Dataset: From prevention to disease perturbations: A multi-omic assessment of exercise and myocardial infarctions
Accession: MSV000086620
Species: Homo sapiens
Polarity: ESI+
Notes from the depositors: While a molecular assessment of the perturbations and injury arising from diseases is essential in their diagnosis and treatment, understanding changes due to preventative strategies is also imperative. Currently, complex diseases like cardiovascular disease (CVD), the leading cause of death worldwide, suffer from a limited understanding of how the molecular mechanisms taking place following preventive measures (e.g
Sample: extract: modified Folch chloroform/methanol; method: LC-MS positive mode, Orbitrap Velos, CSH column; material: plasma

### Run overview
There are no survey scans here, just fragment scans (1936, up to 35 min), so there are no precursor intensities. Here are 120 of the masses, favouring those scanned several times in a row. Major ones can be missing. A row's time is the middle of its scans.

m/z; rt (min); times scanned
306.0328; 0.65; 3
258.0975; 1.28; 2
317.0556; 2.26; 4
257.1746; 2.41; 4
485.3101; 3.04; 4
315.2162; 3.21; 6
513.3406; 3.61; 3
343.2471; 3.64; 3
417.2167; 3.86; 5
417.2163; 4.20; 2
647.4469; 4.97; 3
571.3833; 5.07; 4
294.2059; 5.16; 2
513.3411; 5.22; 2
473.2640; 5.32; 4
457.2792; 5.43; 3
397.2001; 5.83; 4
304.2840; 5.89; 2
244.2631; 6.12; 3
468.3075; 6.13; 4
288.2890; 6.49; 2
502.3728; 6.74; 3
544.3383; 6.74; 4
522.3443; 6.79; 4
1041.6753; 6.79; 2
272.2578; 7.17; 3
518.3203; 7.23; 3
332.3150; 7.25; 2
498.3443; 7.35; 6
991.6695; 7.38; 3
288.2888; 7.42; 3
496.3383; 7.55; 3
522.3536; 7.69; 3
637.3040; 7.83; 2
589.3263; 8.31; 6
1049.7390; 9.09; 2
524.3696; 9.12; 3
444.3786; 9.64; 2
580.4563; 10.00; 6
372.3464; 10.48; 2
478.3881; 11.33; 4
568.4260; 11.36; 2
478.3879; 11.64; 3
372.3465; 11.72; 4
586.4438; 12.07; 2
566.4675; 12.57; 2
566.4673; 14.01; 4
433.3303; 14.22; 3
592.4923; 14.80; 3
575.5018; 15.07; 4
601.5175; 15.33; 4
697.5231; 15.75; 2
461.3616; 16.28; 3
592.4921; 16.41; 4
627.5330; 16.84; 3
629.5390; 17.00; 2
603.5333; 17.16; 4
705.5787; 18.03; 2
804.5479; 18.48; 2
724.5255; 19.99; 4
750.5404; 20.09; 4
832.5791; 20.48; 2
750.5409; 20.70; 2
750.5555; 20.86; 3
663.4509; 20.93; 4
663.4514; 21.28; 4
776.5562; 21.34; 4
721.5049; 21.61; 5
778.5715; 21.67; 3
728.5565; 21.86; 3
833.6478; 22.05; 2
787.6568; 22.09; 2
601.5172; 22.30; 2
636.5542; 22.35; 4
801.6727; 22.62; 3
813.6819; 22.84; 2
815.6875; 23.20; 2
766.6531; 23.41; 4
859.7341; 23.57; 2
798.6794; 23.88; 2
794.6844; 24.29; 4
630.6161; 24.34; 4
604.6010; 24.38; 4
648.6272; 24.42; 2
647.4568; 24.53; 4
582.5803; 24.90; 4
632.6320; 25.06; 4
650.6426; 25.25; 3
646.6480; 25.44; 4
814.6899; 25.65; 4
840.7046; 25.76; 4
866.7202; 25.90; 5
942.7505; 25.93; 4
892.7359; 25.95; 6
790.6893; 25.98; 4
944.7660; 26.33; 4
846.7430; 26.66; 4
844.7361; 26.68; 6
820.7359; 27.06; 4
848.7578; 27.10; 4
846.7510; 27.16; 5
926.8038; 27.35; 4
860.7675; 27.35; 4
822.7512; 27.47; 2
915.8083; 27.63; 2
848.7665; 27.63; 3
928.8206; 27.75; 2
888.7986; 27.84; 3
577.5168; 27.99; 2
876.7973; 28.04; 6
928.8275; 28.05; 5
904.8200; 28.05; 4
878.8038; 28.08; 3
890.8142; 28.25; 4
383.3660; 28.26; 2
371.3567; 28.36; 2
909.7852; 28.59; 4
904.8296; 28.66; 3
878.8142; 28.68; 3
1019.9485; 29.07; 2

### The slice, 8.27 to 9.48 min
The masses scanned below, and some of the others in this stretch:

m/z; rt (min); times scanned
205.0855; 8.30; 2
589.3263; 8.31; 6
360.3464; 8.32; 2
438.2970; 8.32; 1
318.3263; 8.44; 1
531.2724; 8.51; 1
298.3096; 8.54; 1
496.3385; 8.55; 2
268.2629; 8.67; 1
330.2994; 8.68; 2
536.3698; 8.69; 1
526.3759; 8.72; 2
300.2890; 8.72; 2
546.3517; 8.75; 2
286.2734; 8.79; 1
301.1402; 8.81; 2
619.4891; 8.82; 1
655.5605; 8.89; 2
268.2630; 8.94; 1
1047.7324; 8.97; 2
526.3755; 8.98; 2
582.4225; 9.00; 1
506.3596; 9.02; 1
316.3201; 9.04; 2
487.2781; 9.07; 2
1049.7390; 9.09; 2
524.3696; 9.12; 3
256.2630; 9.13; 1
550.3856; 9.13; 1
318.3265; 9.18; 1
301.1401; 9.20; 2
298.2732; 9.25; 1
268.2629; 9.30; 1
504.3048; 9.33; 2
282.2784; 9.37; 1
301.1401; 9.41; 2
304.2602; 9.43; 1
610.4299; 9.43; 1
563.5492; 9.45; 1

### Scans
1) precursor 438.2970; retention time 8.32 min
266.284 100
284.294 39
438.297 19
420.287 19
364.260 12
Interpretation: Lipid LPE O-16:1 (C21H44NO6P, [M+H]+), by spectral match. The chain is known only by its carbons and double bonds. Compound class: ether lysophosphatidylethanolamine.
Fragment ions: 266.284: C18H36N+ (loss of C3H9O6P) | 284.294: C18H38NO+ (loss of C3H7O5P) | 364.260: C18H39NO4P+ (loss of C3H6O2) | 420.287: C21H43NO5P+ (loss of H2O) | 438.297: C21H45NO6P+ (precursor)

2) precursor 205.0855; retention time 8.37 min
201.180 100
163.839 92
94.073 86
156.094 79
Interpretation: Best ion formula, uncertain: C12H13O3+.

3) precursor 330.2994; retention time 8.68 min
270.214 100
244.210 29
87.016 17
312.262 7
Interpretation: Best ion formula, uncertain: C19H40NO3+. Much of the strong signal is not assigned to this ion.

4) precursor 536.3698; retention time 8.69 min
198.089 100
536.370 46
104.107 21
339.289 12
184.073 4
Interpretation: Likely the lipid LPC 19:1 or its isomer PC O-19:1 (C27H54NO7P, [M+H]+). (p = 0.83).
Fragment ions: 104.107: C5H14NO+ | 184.073: C5H15NO4P+ | 198.089: C6H17NO4P+ | 339.289: C21H39O3+ (loss of C6H16NO4P) | 536.370: C27H55NO7P+ (precursor)

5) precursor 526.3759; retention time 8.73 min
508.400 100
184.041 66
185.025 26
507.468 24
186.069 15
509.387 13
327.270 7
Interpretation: Best ion formula, uncertain: C26H55NO7P+. What was isolated is the M+2 isotope of that ion.

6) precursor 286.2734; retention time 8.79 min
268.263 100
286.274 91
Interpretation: Ion C17H36NO2+, likely [M+H]+ of C17H35NO2; structure open. This scan alone may not settle the call. (p = 0.84).
Fragment ions: 268.263: C17H34NO+ (loss of H2O) | 286.274: C17H36NO2+ (precursor)

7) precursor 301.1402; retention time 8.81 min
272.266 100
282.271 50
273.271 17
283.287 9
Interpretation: Best ion formula, uncertain: C16H22NaO4+. Much of the strong signal is not assigned to this ion.

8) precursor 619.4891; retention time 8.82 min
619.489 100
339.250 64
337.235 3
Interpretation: Best ion formula, uncertain: C36H68NaO6+. (p = 0.51).
Fragment ions: 337.235: C18H34NaO4+ | 339.250: C18H36NaO4+ | 619.489: C36H68NaO6+ (precursor)

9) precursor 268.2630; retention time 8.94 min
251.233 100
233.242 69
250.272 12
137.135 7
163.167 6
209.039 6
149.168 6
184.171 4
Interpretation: Best ion formula, uncertain: C17H34NO+. This scan alone may not settle the call.

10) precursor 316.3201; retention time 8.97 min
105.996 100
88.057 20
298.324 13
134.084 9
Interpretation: Best ion formula, uncertain: C19H42NO2+.

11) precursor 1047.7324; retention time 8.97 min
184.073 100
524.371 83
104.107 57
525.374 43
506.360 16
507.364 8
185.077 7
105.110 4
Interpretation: Ion formula C52H109N2O14P2+; adduct and structure open. (p = 0.99). Class: Glycerophospholipids.
Fragment ions: 104.107: C5H14NO+ | 184.073: C5H15NO4P+

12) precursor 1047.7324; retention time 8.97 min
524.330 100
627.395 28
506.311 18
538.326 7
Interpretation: Ion formula C52H109N2O14P2+; adduct and structure open. This scan alone may not settle the call. Much of the strong signal is not assigned to this ion.

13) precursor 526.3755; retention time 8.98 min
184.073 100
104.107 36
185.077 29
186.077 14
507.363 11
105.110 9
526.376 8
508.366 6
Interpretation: Best ion formula, uncertain: C26H55NO7P+. What was isolated is the M+2 isotope of that ion. (p = 0.85)

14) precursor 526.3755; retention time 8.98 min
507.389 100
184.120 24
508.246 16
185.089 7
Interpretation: Best ion formula, uncertain: C26H55NO7P+. What was isolated is the M+2 isotope of that ion.

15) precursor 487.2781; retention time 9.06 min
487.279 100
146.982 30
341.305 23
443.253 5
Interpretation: Ion C23H45NaO7P+, likely [M+Na]+ of C23H45O7P; structure open. (p = 0.90). Class: Glycerophospholipids.
Ranked candidates for C23H45O7P [M+Na]+: CCCCCCCCCCCCCCCCCC(=O)OCC(O)COP1(=O)OCCO1 (in silico): 19% | something else: 81%
Fragment ions: 146.982: C2H5NaO4P+ | 341.305: C21H41O3+ (loss of C2H4NaO4P) | 443.253: C21H41NaO6P+ (loss of C2H4O) | 487.279: C23H45NaO7P+ (precursor)

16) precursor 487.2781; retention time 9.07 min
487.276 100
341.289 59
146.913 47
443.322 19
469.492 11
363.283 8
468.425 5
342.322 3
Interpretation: Best ion formula, uncertain: C23H45NaO7P+. This scan alone may not settle the call.

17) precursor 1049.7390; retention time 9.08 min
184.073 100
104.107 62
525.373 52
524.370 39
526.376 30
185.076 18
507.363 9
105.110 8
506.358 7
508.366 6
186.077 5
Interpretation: Best ion formula, uncertain: C52H109N2O14P2+. What was isolated is the M+2 isotope of that ion. (p = 0.88)

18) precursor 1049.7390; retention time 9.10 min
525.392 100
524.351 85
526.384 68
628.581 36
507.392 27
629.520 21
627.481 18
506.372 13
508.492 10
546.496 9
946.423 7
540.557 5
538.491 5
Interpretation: Best ion formula, uncertain: C52H109N2O14P2+. What was isolated is the M+2 isotope of that ion.

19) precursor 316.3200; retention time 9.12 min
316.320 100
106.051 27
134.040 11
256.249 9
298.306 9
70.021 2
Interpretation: Best ion formula, uncertain: C19H42NO2+.

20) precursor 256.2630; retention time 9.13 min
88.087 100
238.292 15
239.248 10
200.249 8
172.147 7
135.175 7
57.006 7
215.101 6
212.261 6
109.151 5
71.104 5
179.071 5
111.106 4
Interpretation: Best ion formula, uncertain: C16H34NO+. (p = 0.66)

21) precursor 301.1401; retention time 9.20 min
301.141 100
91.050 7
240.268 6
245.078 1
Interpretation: Best ion formula, uncertain: C16H22NaO4+. This scan alone may not settle the call.

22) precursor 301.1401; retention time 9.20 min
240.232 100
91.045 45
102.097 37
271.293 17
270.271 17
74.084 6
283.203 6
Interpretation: Best ion formula, uncertain: C16H22NaO4+. This scan alone may not settle the call. Much of the strong signal is not assigned to this ion.

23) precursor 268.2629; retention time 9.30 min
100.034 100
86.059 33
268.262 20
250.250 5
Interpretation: Best ion formula, uncertain: C17H34NO+. This scan alone may not settle the call. Much of the strong signal is not assigned to this ion.

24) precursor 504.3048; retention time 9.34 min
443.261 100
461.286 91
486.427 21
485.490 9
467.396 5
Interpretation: Ion formula C23H48NNaO7P+; adduct and structure open. This scan alone may not settle the call. Much of the strong signal is not assigned to this ion.

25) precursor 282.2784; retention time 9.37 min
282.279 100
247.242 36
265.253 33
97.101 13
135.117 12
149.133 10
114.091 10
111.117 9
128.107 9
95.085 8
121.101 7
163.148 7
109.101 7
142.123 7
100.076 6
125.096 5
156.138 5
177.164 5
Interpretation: A weak lead: FA 18:1 amide, C18H35NO, [M+H]+. (p = 0.61).
Fragment ions: 95.085: C7H11+ (loss of C11H25NO) | 97.101: C7H13+ (loss of C11H23NO) | 100.076: C5H10NO+ (loss of C13H26) | 109.101: C8H13+ (loss of C10H23NO) | 111.117: C8H15+ (loss of C10H21NO) | 114.091: C6H12NO+ (loss of C12H24) | 121.101: C9H13+ | 125.096: C8H13O+ (loss of C10H23N) | 128.107: C7H14NO+ (loss of C11H22) | 135.117: C10H15+ | 142.123: C8H16NO+ (loss of C10H20) | 149.133: C11H17+ | 156.138: C9H18NO+ (loss of C9H18) | 247.242: C18H31+ (loss of H2O + NH3) | 265.253: C18H33O+ (loss of NH3) | 282.279: C18H36NO+ (precursor)

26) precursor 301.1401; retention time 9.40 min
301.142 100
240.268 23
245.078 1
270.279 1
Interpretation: Best ion formula, uncertain: C16H22NaO4+.

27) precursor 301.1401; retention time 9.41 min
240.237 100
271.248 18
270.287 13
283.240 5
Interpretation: Best ion formula, uncertain: C16H22NaO4+. This scan alone may not settle the call. Much of the strong signal is not assigned to this ion.

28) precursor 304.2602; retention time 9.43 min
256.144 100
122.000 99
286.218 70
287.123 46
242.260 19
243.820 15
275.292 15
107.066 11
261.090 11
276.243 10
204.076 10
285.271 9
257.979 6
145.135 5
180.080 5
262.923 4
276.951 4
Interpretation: Appears at about the same time as scan 25, and together they fit one molecule, C18H35NO, as [M+H]+ there and [M+Na]+ here. So this ion is probably C18H35NNaO+.

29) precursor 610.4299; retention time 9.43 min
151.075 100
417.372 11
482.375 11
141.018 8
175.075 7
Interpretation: Ion C34H60NO8+, likely [M+NH4]+ of C34H56O8; structure open. (p = 0.98). Class: Prenol lipids.
Ranked candidates for C34H56O8 [M+NH4]+: Cc1c(OC2OC(C(=O)O)C(O)C(O)C2O)cc2c(c1C)OC(C)(CCCC(C)CCCC(C)CCCC(C)C)CC2 (in silico): 18% | Cc1cc(OC2OC(C(=O)O)C(O)C(O)C2O)c(C)c2c1OC(C)(CCCC(C)CCCC(C)CCCC(C)C)CC2 (in silico): 3% | something else: 79%
Fragment ions: 141.018: C6H5O4+ | 151.075: C9H11O2+ | 175.075: C11H11O2+ | 417.372: C28H49O2+ (loss of C6H11NO6) | 482.375: C32H50O3+•

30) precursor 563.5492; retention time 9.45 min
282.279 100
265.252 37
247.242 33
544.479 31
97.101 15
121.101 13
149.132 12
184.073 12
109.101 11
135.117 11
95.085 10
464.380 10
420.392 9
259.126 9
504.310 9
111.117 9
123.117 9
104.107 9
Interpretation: Appears at about the same time as scan 25, and the two masses fit one molecule, C18H35NO, as [M+H]+ there and [2M+H]+ here. That would make the ion C36H71N2O2+.
Fragment ions: 95.085: C7H11+ | 97.101: C7H13+ | 104.107: C5H14NO+ | 109.101: C8H13+ | 111.117: C8H15+ | 121.101: C9H13+ | 123.117: C9H15+ | 135.117: C10H15+ | 149.132: C11H17+ | 247.242: C18H31+ | 265.252: C18H33O+ | 282.279: C18H36NO+

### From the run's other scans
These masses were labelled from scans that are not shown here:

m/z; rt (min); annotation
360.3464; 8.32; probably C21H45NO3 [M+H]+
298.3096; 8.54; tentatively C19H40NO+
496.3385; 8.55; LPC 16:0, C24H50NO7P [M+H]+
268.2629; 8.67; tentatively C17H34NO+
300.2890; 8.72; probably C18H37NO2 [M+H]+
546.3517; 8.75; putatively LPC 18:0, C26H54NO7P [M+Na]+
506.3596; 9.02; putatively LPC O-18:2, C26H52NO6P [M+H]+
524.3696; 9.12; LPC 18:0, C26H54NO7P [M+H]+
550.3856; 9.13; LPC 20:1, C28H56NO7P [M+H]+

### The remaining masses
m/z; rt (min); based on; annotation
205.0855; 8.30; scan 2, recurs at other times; tentatively C12H13O3+ (perhaps background, or a peak's tail)
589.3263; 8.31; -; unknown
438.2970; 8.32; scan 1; putatively LPE O-16:1, C21H44NO6P [M+H]+
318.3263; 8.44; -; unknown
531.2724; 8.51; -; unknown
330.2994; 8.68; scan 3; tentatively C19H40NO3+ (the spectrum may be mixed)
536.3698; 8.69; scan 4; likely LPC 19:1 or its isomer PC O-19:1, C27H54NO7P [M+H]+
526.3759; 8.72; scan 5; perhaps an isotope peak of C26H55NO7P+
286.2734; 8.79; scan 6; probably C17H35NO2 [M+H]+
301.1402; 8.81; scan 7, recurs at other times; tentatively C16H22NaO4+ (the spectrum may be mixed) (perhaps background, or a peak's tail)
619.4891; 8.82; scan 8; tentatively C36H68NaO6+
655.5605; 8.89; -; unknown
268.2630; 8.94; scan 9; tentatively C17H34NO+
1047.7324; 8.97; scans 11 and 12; C52H109N2O14P2+
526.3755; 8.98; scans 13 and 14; perhaps an isotope peak of C26H55NO7P+
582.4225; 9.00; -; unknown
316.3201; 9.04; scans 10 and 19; tentatively C19H42NO2+
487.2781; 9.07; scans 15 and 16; probably C23H45O7P [M+Na]+
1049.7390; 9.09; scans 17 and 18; perhaps an isotope peak of C52H109N2O14P2+
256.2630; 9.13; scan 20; tentatively C16H34NO+
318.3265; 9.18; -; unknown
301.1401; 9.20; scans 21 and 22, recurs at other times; tentatively C16H22NaO4+ (perhaps background, or a peak's tail)
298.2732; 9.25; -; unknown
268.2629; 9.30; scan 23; tentatively C17H34NO+ (the spectrum may be mixed)
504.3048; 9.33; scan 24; probably C23H48NNaO7P+ (the spectrum may be mixed)
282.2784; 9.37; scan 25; tentatively FA 18:1 amide, C18H35NO [M+H]+, usually a lab contaminant
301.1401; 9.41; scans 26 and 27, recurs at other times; tentatively C16H22NaO4+ (perhaps background, or a peak's tail)
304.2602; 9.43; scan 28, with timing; probably [M+Na]+ of the molecule that gives 282.2784 (tentatively FA 18:1 amide), usually a lab contaminant
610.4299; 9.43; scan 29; probably C34H56O8 [M+NH4]+
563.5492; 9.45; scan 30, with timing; probably [2M+H]+ of the molecule that gives 282.2784 (tentatively FA 18:1 amide), usually a lab contaminant

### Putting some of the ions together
- At 9.37 min, 3 masses probably come from one molecule, tentatively FA 18:1 amide (C18H35NO), usually a lab contaminant: 282.2784 [M+H]+, 304.2602 [M+Na]+ and 563.5492 [2M+H]+.